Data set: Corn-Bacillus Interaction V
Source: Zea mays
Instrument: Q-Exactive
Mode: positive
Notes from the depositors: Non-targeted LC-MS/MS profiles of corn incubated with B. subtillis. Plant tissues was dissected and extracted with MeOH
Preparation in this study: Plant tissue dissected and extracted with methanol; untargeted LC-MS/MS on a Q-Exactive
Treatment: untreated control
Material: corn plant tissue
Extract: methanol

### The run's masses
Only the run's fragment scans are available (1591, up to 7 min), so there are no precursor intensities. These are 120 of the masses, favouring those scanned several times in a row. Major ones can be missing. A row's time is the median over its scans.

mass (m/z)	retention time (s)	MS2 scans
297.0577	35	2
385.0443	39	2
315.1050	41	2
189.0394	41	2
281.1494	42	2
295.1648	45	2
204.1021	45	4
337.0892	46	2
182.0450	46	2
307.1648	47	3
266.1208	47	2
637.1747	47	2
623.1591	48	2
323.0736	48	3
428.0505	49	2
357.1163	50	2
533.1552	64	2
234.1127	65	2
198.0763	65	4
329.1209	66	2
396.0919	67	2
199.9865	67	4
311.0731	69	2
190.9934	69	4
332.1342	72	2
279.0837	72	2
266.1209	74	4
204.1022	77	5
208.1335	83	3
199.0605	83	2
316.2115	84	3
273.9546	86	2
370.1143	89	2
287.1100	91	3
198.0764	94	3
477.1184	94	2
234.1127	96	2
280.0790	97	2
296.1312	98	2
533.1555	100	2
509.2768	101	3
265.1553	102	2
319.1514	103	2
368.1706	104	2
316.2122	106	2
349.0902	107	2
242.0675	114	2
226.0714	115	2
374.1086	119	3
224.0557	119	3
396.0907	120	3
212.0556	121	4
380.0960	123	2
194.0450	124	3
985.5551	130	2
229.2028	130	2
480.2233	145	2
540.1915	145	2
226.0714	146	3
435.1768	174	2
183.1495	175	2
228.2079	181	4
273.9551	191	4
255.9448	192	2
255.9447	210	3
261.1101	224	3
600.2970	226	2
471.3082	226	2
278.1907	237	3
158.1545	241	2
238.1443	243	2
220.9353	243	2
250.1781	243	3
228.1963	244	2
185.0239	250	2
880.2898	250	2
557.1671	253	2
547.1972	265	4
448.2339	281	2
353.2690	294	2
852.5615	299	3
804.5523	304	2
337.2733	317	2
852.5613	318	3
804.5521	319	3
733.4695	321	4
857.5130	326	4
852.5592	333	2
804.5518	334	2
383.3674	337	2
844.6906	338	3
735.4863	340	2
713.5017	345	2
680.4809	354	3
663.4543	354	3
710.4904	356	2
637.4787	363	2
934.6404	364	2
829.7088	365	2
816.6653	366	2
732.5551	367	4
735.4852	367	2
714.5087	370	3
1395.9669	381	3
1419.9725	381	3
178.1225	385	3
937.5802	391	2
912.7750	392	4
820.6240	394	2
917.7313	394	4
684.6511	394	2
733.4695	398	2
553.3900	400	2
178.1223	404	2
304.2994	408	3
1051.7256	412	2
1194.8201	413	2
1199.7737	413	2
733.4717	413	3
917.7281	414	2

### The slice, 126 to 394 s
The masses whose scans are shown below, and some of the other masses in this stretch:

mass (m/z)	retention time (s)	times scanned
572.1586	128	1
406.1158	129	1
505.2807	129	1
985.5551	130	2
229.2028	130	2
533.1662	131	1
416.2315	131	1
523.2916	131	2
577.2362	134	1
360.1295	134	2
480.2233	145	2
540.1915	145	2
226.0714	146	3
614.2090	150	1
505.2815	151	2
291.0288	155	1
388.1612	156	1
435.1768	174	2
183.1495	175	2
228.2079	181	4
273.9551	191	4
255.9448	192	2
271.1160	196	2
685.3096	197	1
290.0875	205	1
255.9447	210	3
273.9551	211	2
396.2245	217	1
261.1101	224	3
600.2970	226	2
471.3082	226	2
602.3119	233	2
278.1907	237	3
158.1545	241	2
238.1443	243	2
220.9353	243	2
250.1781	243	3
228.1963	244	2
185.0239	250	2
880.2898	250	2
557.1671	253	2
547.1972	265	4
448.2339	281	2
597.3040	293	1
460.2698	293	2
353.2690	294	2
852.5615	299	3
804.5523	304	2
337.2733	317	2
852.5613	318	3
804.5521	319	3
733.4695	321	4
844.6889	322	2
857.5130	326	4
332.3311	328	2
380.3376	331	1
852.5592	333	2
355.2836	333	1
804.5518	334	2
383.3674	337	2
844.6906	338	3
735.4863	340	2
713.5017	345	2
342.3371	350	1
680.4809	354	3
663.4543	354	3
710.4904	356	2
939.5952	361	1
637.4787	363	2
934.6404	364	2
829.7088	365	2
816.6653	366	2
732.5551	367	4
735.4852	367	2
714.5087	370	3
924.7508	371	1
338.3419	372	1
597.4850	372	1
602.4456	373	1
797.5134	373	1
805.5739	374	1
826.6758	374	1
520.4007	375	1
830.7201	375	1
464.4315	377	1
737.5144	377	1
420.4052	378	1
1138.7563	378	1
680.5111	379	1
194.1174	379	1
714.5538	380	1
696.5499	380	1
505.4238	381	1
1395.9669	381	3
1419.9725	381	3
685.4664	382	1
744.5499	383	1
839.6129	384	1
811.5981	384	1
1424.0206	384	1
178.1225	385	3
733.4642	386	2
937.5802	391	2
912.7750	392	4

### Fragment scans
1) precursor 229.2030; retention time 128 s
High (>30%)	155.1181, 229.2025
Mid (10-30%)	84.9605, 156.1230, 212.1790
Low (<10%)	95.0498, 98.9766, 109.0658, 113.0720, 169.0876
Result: Ion C11H25N4O+, likely [M+H]+ of C11H24N4O; structure open. This scan alone may not settle the call.
Peaks: m/z 229.2025 C11H25N4O+ (precursor) | m/z 155.1181 C8H15N2O+ loss of C3H10N2 | m/z 113.0720 C5H9N2O+ loss of C6H16N2 | m/z 109.0658 C7H9O+ | m/z 95.0498 C6H7O+
Ranked candidates for C11H24N4O [M+H]+: N-(3-aminopropyl)-N'-(3-isocyanatopropyl)butane-1,4-diamine, NCCCNCCCCNCCCN=C=O 0.12 | NCCCNCCCCN1CCCNC1=O (in silico) 0.10 | none of these 0.78

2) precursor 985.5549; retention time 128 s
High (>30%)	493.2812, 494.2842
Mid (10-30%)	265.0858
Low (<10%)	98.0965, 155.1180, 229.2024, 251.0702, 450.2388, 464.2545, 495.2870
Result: Ion formula probably C56H73N8O8+.
Peaks: m/z 251.0702 C16H11O3+ | m/z 229.2024 C11H25N4O+ | m/z 155.1180 C8H15N2O+ | m/z 98.0965 C6H12N+

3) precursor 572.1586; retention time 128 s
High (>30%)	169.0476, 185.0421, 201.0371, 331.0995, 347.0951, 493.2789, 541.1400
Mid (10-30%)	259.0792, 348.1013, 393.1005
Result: Ion formula probably C22H31NNaO15+.
Peaks: m/z 541.1400 C21H28NNaO14+• | m/z 393.1005 C13H22NaO12+ loss of C9H9NO3 | m/z 347.0951 C12H20NaO10+ | m/z 331.0995 C12H20NaO9+ | m/z 259.0792 C9H16NaO7+ | m/z 201.0371 C6H10NaO6+ | m/z 185.0421 C6H10NaO5+ | m/z 169.0476 C6H10NaO4+

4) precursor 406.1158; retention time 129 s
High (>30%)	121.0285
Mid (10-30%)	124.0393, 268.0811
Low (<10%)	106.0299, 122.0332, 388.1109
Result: Ion C19H20NO9+, likely [M+H]+ of C19H19NO9; structure open.
Peaks: m/z 268.0811 C12H14NO6+ loss of C7H6O3 | m/z 124.0393 C6H6NO2+ | m/z 121.0285 C7H5O2+
Ranked candidates for C19H19NO9 [M+H]+: O=C(OCC1OC(OC(=O)c2ccc(O)cc2)C(O)C(O)C1O)c1cccnc1 (in silico) 0.16 | O=C(OCC1OC(OC(=O)c2cccnc2)C(O)C(O)C1O)c1ccc(O)cc1 (in silico) 0.03 | none of these 0.81

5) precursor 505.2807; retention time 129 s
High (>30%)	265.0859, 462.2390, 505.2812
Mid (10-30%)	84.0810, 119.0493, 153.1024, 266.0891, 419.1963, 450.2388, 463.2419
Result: Ion formula probably C29H37N4O4+.
Peaks: m/z 505.2812 C29H37N4O4+ (precursor) | m/z 462.2390 C27H32N3O4+ loss of C2H5N | m/z 450.2388 C26H32N3O4+ loss of C3H5N | m/z 419.1963 C25H27N2O4+ loss of C4H10N2 | m/z 265.0859 C17H13O3+ | m/z 153.1024 C8H13N2O+ | m/z 119.0493 C8H7O+ | m/z 84.0810 C5H10N+

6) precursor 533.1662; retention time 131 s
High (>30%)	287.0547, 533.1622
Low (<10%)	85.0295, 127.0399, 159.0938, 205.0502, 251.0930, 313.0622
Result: Ion formula probably C24H30NaO12+. This scan alone may not settle the call.
Peaks: m/z 533.1622 C24H30NaO12+ (precursor) | m/z 287.0547 C15H11O6+

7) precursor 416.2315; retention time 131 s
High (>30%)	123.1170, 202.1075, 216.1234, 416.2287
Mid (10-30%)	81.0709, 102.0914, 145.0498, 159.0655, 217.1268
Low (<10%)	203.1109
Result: Fragments with one fitting formula: 159.0655 C7H11O4+, 145.0498 C6H9O4+, 123.1170 C9H15+, 102.0914 C5H12NO+.

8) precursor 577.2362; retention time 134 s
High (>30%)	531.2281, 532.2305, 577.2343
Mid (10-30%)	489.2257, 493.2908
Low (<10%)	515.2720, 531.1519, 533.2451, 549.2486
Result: Best formula C33H34F2N2O3S as [M+H]+; not identified further.
Peaks: m/z 577.2343 C33H35F2N2O3S+ (precursor) | m/z 531.2281 C32H33F2N2OS+ loss of CH2O2

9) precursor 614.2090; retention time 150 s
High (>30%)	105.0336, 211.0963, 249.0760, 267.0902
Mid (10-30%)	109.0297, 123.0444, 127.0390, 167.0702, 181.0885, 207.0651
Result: Composition C27H36NO15+; not identified further.
Peaks: m/z 267.0902 C16H13NO3+• | m/z 249.0760 C13H13O5+ | m/z 211.0963 C11H15O4+ | m/z 207.0651 C11H11O4+ | m/z 181.0885 C13H11N+• | m/z 167.0702 C9H11O3+ | m/z 127.0390 C6H7O3+ | m/z 123.0444 C7H7O2+ | m/z 105.0336 C7H5O+

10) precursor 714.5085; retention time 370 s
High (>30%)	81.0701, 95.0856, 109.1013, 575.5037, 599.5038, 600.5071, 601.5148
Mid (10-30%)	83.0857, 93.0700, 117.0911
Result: Ion formula probably C39H73NO8P+.
Peaks: m/z 575.5037 C37H67O4+ loss of C2H6NO4P | m/z 117.0911 C6H13O2+ | m/z 109.1013 C8H13+ | m/z 95.0856 C7H11+ | m/z 93.0700 C7H9+ | m/z 83.0857 C6H11+ | m/z 81.0701 C6H9+

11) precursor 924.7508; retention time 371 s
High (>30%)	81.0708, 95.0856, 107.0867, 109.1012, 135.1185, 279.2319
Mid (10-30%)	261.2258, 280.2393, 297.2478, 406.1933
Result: Fragments with one fitting formula: 109.1012 C8H13+, 95.0856 C7H11+.

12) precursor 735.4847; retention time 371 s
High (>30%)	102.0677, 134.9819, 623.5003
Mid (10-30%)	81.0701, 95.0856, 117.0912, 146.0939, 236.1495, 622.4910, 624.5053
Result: Ion formula probably C40H71NaO8P+. The selected precursor is its M+2 isotope peak.

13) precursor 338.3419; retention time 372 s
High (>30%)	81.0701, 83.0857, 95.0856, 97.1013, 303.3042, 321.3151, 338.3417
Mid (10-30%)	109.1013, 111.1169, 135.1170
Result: Ion C22H44NO+, likely [M+H]+ of C22H43NO; structure open.
Peaks: m/z 338.3417 C22H44NO+ (precursor) | m/z 321.3151 C22H41O+ loss of NH3 | m/z 303.3042 C22H39+ loss of H2O + NH3 | m/z 135.1170 C10H15+ | m/z 111.1169 C8H15+ | m/z 109.1013 C8H13+ | m/z 97.1013 C7H13+ | m/z 95.0856 C7H11+ | m/z 83.0857 C6H11+ | m/z 81.0701 C6H9+

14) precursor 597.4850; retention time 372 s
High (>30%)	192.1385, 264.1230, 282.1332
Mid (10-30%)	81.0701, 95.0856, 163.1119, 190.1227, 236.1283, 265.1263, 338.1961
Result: Fragments with one fitting formula: 163.1119 C11H15O+, 95.0856 C7H11+, 81.0701 C6H9+.

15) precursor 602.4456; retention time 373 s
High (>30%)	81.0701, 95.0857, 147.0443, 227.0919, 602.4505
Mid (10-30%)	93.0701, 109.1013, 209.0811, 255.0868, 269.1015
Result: Fragments with one fitting formula: 109.1013 C8H13+, 95.0857 C7H11+, 93.0701 C7H9+, 81.0701 C6H9+.

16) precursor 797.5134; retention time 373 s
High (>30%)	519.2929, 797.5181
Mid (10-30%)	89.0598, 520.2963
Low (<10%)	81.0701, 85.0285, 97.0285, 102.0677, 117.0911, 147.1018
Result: Ion formula probably C45H74NaO10+.
Peaks: m/z 797.5181 C45H74NaO10+ (precursor) | m/z 519.2929 C27H44NaO8+ | m/z 147.1018 C7H15O3+ | m/z 117.0911 C6H13O2+ | m/z 97.0285 C5H5O2+ | m/z 85.0285 C4H5O2+ | m/z 81.0701 C6H9+

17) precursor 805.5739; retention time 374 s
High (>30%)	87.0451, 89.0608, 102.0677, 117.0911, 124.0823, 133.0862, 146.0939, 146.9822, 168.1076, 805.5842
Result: Fragments with one fitting formula: 133.0862 C6H13O3+, 117.0911 C6H13O2+. Commonly read as 133.0862 (polyethylene glycol unit), though other structures fit.

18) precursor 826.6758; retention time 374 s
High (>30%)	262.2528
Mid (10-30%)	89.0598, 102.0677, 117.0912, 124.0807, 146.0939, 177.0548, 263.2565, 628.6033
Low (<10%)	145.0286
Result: Ion C48H92NO9+, likely [M+H]+ of C48H91NO9; structure open.
Peaks: m/z 628.6033 C42H78NO2+ loss of C6H14O7 | m/z 262.2528 C18H32N+ | m/z 177.0548 C10H9O3+ | m/z 145.0286 C9H5O2+ | m/z 117.0912 C6H13O2+

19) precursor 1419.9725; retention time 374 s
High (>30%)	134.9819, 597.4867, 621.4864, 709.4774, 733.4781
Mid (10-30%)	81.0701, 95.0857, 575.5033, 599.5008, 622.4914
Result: Fragments with one fitting formula: 95.0857 C7H11+, 81.0701 C6H9+.

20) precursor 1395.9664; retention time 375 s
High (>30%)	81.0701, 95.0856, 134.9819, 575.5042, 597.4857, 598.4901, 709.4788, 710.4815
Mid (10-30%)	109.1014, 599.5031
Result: Composition C76H142NaO16P2+; not identified further. This ion alone may not settle the call. Much of the strong signal is not assigned to this ion.

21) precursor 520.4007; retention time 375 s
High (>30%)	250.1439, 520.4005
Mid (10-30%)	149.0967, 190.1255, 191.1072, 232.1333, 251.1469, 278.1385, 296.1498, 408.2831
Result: Candidate ion formulas, none certain: C31H54NO5+, score 0.73. Under C31H54NO5+: peaks explained: 296.1498 C15H22NO5+, 278.1385 C15H20NO4+, 250.1439 C14H20NO3+, 232.1333 C14H18NO2+, 191.1072 C12H15O2+, 149.0967 C10H13O+.

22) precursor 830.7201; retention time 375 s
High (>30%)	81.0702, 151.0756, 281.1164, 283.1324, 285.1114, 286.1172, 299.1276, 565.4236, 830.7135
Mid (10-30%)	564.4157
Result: Fragments with one fitting formula: 81.0702 C6H9+.

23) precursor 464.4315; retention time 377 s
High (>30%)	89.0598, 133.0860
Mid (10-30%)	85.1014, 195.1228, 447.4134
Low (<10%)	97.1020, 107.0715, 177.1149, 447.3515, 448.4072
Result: Tentatively 2-[2-[2-(2-octadecoxyethoxy)ethoxy]ethoxy]ethanol, CCCCCCCCCCCCCCCCCCOCCOCCOCCOCCO or a related isomer (C26H54O5, [M+NH4]+). Class: Organooxygen compounds.
Peaks: m/z 195.1228 C8H19O5+ | m/z 97.1020 C7H13+ | m/z 85.1014 C6H13+

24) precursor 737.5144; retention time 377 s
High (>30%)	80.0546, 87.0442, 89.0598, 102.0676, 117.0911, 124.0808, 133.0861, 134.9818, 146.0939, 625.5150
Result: Fragments with one fitting formula: 133.0861 C6H13O3+, 117.0911 C6H13O2+, 89.0598 C4H9O2+, 87.0442 C4H7O2+. Commonly read as 133.0861 (polyethylene glycol unit), 89.0598 (polyethylene glycol unit), though other structures fit.

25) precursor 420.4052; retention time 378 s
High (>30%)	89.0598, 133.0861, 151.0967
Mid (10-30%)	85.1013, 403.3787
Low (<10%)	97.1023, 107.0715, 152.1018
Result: Tentatively 2-[2-(2-octadecoxyethoxy)ethoxy]ethanol, CCCCCCCCCCCCCCCCCCOCCOCCOCCO or a related isomer (C24H50O4, [M+NH4]+).
Peaks: m/z 403.3787 C24H51O4+ loss of NH3 | m/z 151.0967 C6H15O4+ | m/z 85.1013 C6H13+

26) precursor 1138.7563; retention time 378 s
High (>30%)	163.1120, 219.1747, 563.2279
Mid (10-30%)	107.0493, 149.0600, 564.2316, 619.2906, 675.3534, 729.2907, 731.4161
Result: Ion formula probably C69H104NO12+.
Peaks: m/z 731.4161 C44H59O9+ | m/z 729.2907 C41H45O12+ | m/z 675.3534 C40H51O9+ | m/z 219.1747 C15H23O+ | m/z 163.1120 C11H15O+ | m/z 149.0600 C9H9O2+ | m/z 107.0493 C7H7O+
Ranked candidates for C69H100O12 [M+NH4]+: CC(C)(C)c1cc(CCC(=O)OC(OC(=O)CCc2cc(C(C)(C)C)c(O)c(C(C)(C)C)c2)(OC(=O)CCc2cc(C(C)(C)C)c(O)c(C(C)(C)C)c2)OC(=O)CCc2cc(C(C)(C)C)c(O)c(C(C)(C)C)c2)cc(C(C)(C)C)c1O 0.11 | CC(C)(C)c1cc(CCC(=O)OCC(COC(=O)CCc2cc(C(C)(C)C)c(O)c(C(C)(C)C)c2)(COC(=O)CCc2cc(C(C)(C)C)c(O)c(C(C)(C)C)c2)COC(=O)CCc2cc(C(C)(C)C)c(O)c(C(C)(C)C)c2)ccc1O 0.09 | none of these 0.80

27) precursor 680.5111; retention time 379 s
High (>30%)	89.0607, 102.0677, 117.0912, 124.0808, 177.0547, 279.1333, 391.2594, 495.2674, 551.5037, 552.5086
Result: Ion formula probably C39H70NO8+.
Peaks: m/z 551.5037 C35H67O4+ loss of C4H3NO4 | m/z 177.0547 C10H9O3+ | m/z 117.0912 C6H13O2+

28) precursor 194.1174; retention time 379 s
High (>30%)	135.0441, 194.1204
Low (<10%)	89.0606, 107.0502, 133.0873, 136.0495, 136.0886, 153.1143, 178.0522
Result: Precursor loses C3H9N to 135.0441. Candidate ion formulas, none certain: C11H16NO2+, score 0.37. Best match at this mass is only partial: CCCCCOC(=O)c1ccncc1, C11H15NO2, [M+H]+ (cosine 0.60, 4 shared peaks).

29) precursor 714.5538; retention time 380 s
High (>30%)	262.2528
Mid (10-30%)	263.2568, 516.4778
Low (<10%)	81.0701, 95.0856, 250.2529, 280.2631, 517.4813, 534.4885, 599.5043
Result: A weak lead: HexCer 34:2;O3, C40H75NO9, [M+H]+.
Peaks: m/z 599.5043 C39H67O4+ | m/z 534.4885 C34H64NO3+ loss of C6H12O6 | m/z 516.4778 C34H62NO2+ loss of C6H14O7 | m/z 280.2631 C18H34NO+ | m/z 262.2528 C18H32N+ | m/z 250.2529 C17H32N+ | m/z 95.0856 C7H11+ | m/z 81.0701 C6H9+

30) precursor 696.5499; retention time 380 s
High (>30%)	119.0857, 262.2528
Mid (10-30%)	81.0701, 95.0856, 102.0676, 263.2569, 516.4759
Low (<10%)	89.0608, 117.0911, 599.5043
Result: Fragments with one fitting formula: 119.0857 C9H11+, 117.0911 C6H13O2+, 95.0856 C7H11+, 81.0701 C6H9+.

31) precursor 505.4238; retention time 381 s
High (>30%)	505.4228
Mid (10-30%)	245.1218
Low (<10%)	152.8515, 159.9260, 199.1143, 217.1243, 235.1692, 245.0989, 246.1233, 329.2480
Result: Composition C30H58NaO4+; not identified further. This ion alone may not settle the call.

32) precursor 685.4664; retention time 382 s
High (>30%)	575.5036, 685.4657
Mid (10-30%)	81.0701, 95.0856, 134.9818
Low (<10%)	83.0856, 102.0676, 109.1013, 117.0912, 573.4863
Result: Fragments with one fitting formula: 117.0912 C6H13O2+, 109.1013 C8H13+, 95.0856 C7H11+, 83.0856 C6H11+, 81.0701 C6H9+.

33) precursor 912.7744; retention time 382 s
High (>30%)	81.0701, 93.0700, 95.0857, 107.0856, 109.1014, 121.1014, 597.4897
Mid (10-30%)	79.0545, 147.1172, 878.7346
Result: Fragments with one fitting formula: 147.1172 C11H15+, 121.1014 C9H13+, 109.1014 C8H13+, 107.0856 C8H11+, 95.0857 C7H11+, 93.0700 C7H9+, 81.0701 C6H9+, 79.0545 C6H7+.

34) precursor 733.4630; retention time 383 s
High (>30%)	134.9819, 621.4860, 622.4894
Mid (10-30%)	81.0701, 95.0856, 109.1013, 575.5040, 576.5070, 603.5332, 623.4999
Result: Fragments with one fitting formula: 109.1013 C8H13+, 95.0856 C7H11+, 81.0701 C6H9+.

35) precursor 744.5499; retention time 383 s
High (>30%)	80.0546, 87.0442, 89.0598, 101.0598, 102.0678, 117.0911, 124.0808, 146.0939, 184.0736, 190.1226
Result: Fragments with one fitting formula: 117.0911 C6H13O2+, 101.0598 C5H9O2+, 89.0598 C4H9O2+, 87.0442 C4H7O2+. Commonly read as 89.0598 (polyethylene glycol unit), though other structures fit.

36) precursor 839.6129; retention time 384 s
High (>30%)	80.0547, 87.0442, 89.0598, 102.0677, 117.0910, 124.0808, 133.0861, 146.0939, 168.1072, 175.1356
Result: Fragments with one fitting formula: 133.0861 C6H13O3+, 117.0910 C6H13O2+, 89.0598 C4H9O2+, 87.0442 C4H7O2+. Commonly read as 133.0861 (polyethylene glycol unit), 89.0598 (polyethylene glycol unit), though other structures fit.

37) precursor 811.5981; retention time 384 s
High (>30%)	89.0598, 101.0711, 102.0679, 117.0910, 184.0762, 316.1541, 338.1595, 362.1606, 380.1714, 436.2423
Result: Fragments with one fitting formula: 117.0910 C6H13O2+, 101.0711 C4H9N2O+, 89.0598 C4H9O2+. Commonly read as 89.0598 (polyethylene glycol unit), though other structures fit.

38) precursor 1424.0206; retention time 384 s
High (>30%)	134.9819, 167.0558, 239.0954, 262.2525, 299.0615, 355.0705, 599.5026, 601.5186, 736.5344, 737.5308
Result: Unknown.

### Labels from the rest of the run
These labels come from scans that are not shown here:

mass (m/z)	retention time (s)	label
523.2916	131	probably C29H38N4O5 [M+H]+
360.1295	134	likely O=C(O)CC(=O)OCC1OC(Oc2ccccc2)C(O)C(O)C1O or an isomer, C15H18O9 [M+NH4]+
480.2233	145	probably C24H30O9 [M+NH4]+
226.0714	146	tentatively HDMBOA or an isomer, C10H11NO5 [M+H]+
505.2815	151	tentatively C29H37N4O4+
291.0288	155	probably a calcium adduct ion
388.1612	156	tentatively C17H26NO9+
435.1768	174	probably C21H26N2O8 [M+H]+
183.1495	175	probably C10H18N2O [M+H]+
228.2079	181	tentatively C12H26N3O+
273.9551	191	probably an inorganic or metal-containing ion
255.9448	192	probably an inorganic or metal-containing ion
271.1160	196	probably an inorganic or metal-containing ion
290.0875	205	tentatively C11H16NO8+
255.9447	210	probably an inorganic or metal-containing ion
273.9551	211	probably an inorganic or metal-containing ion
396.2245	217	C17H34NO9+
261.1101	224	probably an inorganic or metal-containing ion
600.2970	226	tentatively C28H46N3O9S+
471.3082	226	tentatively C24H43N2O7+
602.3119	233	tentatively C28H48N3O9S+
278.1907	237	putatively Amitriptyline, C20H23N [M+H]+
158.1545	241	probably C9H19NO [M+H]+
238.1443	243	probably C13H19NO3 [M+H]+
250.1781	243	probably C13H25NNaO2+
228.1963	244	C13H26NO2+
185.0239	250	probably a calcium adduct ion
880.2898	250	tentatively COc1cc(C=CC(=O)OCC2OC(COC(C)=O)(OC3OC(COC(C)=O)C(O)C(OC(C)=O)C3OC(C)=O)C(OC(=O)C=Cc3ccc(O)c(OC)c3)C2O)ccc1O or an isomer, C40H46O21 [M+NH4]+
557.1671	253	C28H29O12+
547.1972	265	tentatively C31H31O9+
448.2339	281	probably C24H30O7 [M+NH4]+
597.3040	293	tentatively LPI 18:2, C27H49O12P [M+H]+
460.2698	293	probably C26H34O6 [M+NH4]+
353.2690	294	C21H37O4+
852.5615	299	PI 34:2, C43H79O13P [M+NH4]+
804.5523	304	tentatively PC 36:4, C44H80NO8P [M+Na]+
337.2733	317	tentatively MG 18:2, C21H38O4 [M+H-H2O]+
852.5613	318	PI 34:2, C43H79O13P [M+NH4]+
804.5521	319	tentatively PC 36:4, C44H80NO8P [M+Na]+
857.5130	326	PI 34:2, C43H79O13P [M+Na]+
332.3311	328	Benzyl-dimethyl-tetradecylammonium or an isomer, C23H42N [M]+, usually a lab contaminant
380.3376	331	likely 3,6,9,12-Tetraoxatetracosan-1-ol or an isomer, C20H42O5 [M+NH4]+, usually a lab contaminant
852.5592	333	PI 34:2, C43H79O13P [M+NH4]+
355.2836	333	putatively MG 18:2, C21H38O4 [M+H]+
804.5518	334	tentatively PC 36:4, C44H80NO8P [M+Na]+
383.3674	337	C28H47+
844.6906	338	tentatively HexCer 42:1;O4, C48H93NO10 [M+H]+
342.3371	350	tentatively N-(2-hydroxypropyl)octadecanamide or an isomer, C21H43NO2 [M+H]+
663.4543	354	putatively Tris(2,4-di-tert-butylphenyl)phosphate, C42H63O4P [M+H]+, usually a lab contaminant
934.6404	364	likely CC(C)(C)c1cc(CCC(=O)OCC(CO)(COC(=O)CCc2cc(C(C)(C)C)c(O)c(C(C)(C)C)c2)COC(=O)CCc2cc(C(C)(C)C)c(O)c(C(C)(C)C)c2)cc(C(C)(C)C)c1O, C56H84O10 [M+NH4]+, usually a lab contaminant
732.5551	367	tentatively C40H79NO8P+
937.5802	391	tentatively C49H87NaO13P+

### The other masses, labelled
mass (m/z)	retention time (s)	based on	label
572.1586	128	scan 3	tentatively C22H31NNaO15+
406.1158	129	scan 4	probably C19H19NO9 [M+H]+
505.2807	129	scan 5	tentatively C29H37N4O4+
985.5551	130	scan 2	tentatively C56H73N8O8+
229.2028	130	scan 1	probably C11H24N4O [M+H]+
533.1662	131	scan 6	tentatively C24H30NaO12+
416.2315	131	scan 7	not assigned
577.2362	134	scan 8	probably C33H34F2N2O3S [M+H]+
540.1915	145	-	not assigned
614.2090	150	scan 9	C27H36NO15+
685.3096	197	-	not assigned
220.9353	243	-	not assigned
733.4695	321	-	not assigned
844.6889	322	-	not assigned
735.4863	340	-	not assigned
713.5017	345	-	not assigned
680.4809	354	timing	probably [M+NH4]+ of the molecule that gives 663.4543 (putatively Tris(2,4-di-tert-butylphenyl)phosphate), usually a lab contaminant
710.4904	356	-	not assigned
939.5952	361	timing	probably [M+Na]+ of the molecule that gives 934.6404 (C56H84O10), usually a lab contaminant
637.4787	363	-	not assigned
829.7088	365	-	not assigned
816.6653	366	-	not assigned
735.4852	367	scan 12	perhaps an isotope peak of C40H71NaO8P+
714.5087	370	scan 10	tentatively C39H73NO8P+
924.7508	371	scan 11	not assigned
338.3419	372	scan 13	probably C22H43NO [M+H]+
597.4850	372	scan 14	not assigned
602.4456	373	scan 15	not assigned
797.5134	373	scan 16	tentatively C45H74NaO10+
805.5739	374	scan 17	not assigned
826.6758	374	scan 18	probably C48H91NO9 [M+H]+
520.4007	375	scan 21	not assigned
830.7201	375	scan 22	not assigned
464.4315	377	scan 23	tentatively 2-[2-[2-(2-octadecoxyethoxy)ethoxy]ethoxy]ethanol or an isomer, C26H54O5 [M+NH4]+, usually a lab contaminant
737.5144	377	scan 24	not assigned
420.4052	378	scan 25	tentatively 2-[2-(2-octadecoxyethoxy)ethoxy]ethanol or an isomer, C24H50O4 [M+NH4]+, usually a lab contaminant
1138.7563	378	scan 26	tentatively C69H104NO12+
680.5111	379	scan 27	tentatively C39H70NO8+
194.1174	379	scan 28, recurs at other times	not assigned (perhaps background, or a peak's tail)
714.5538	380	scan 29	tentatively HexCer 34:2;O3, C40H75NO9 [M+H]+
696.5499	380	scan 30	not assigned
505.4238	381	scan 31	probably C30H58NaO4+
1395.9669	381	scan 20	probably C76H142NaO16P2+ (the spectrum may be mixed)
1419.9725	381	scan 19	not assigned
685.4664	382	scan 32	not assigned
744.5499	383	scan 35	not assigned
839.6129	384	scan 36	not assigned
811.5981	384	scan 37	not assigned
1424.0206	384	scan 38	not assigned
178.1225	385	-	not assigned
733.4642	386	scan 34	not assigned
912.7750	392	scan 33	not assigned

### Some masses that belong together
- At 354 s, 2 masses probably come from one molecule, putatively Tris(2,4-di-tert-butylphenyl)phosphate (C42H63O4P), usually a lab contaminant: 663.4543 [M+H]+ and 680.4809 [M+NH4]+.
- At 364 s, 2 masses probably come from one molecule, likely CC(C)(C)c1cc(CCC(=O)OCC(CO)(COC(=O)CCc2cc(C(C)(C)C)c(O)c(C(C)(C)C)c2)COC(=O)CCc2cc(C(C)(C)C)c(O)c(C(C)(C)C)c2)cc(C(C)(C)C)c1O (C56H84O10), usually a lab contaminant: 934.6404 [M+NH4]+ and 939.5952 [M+Na]+.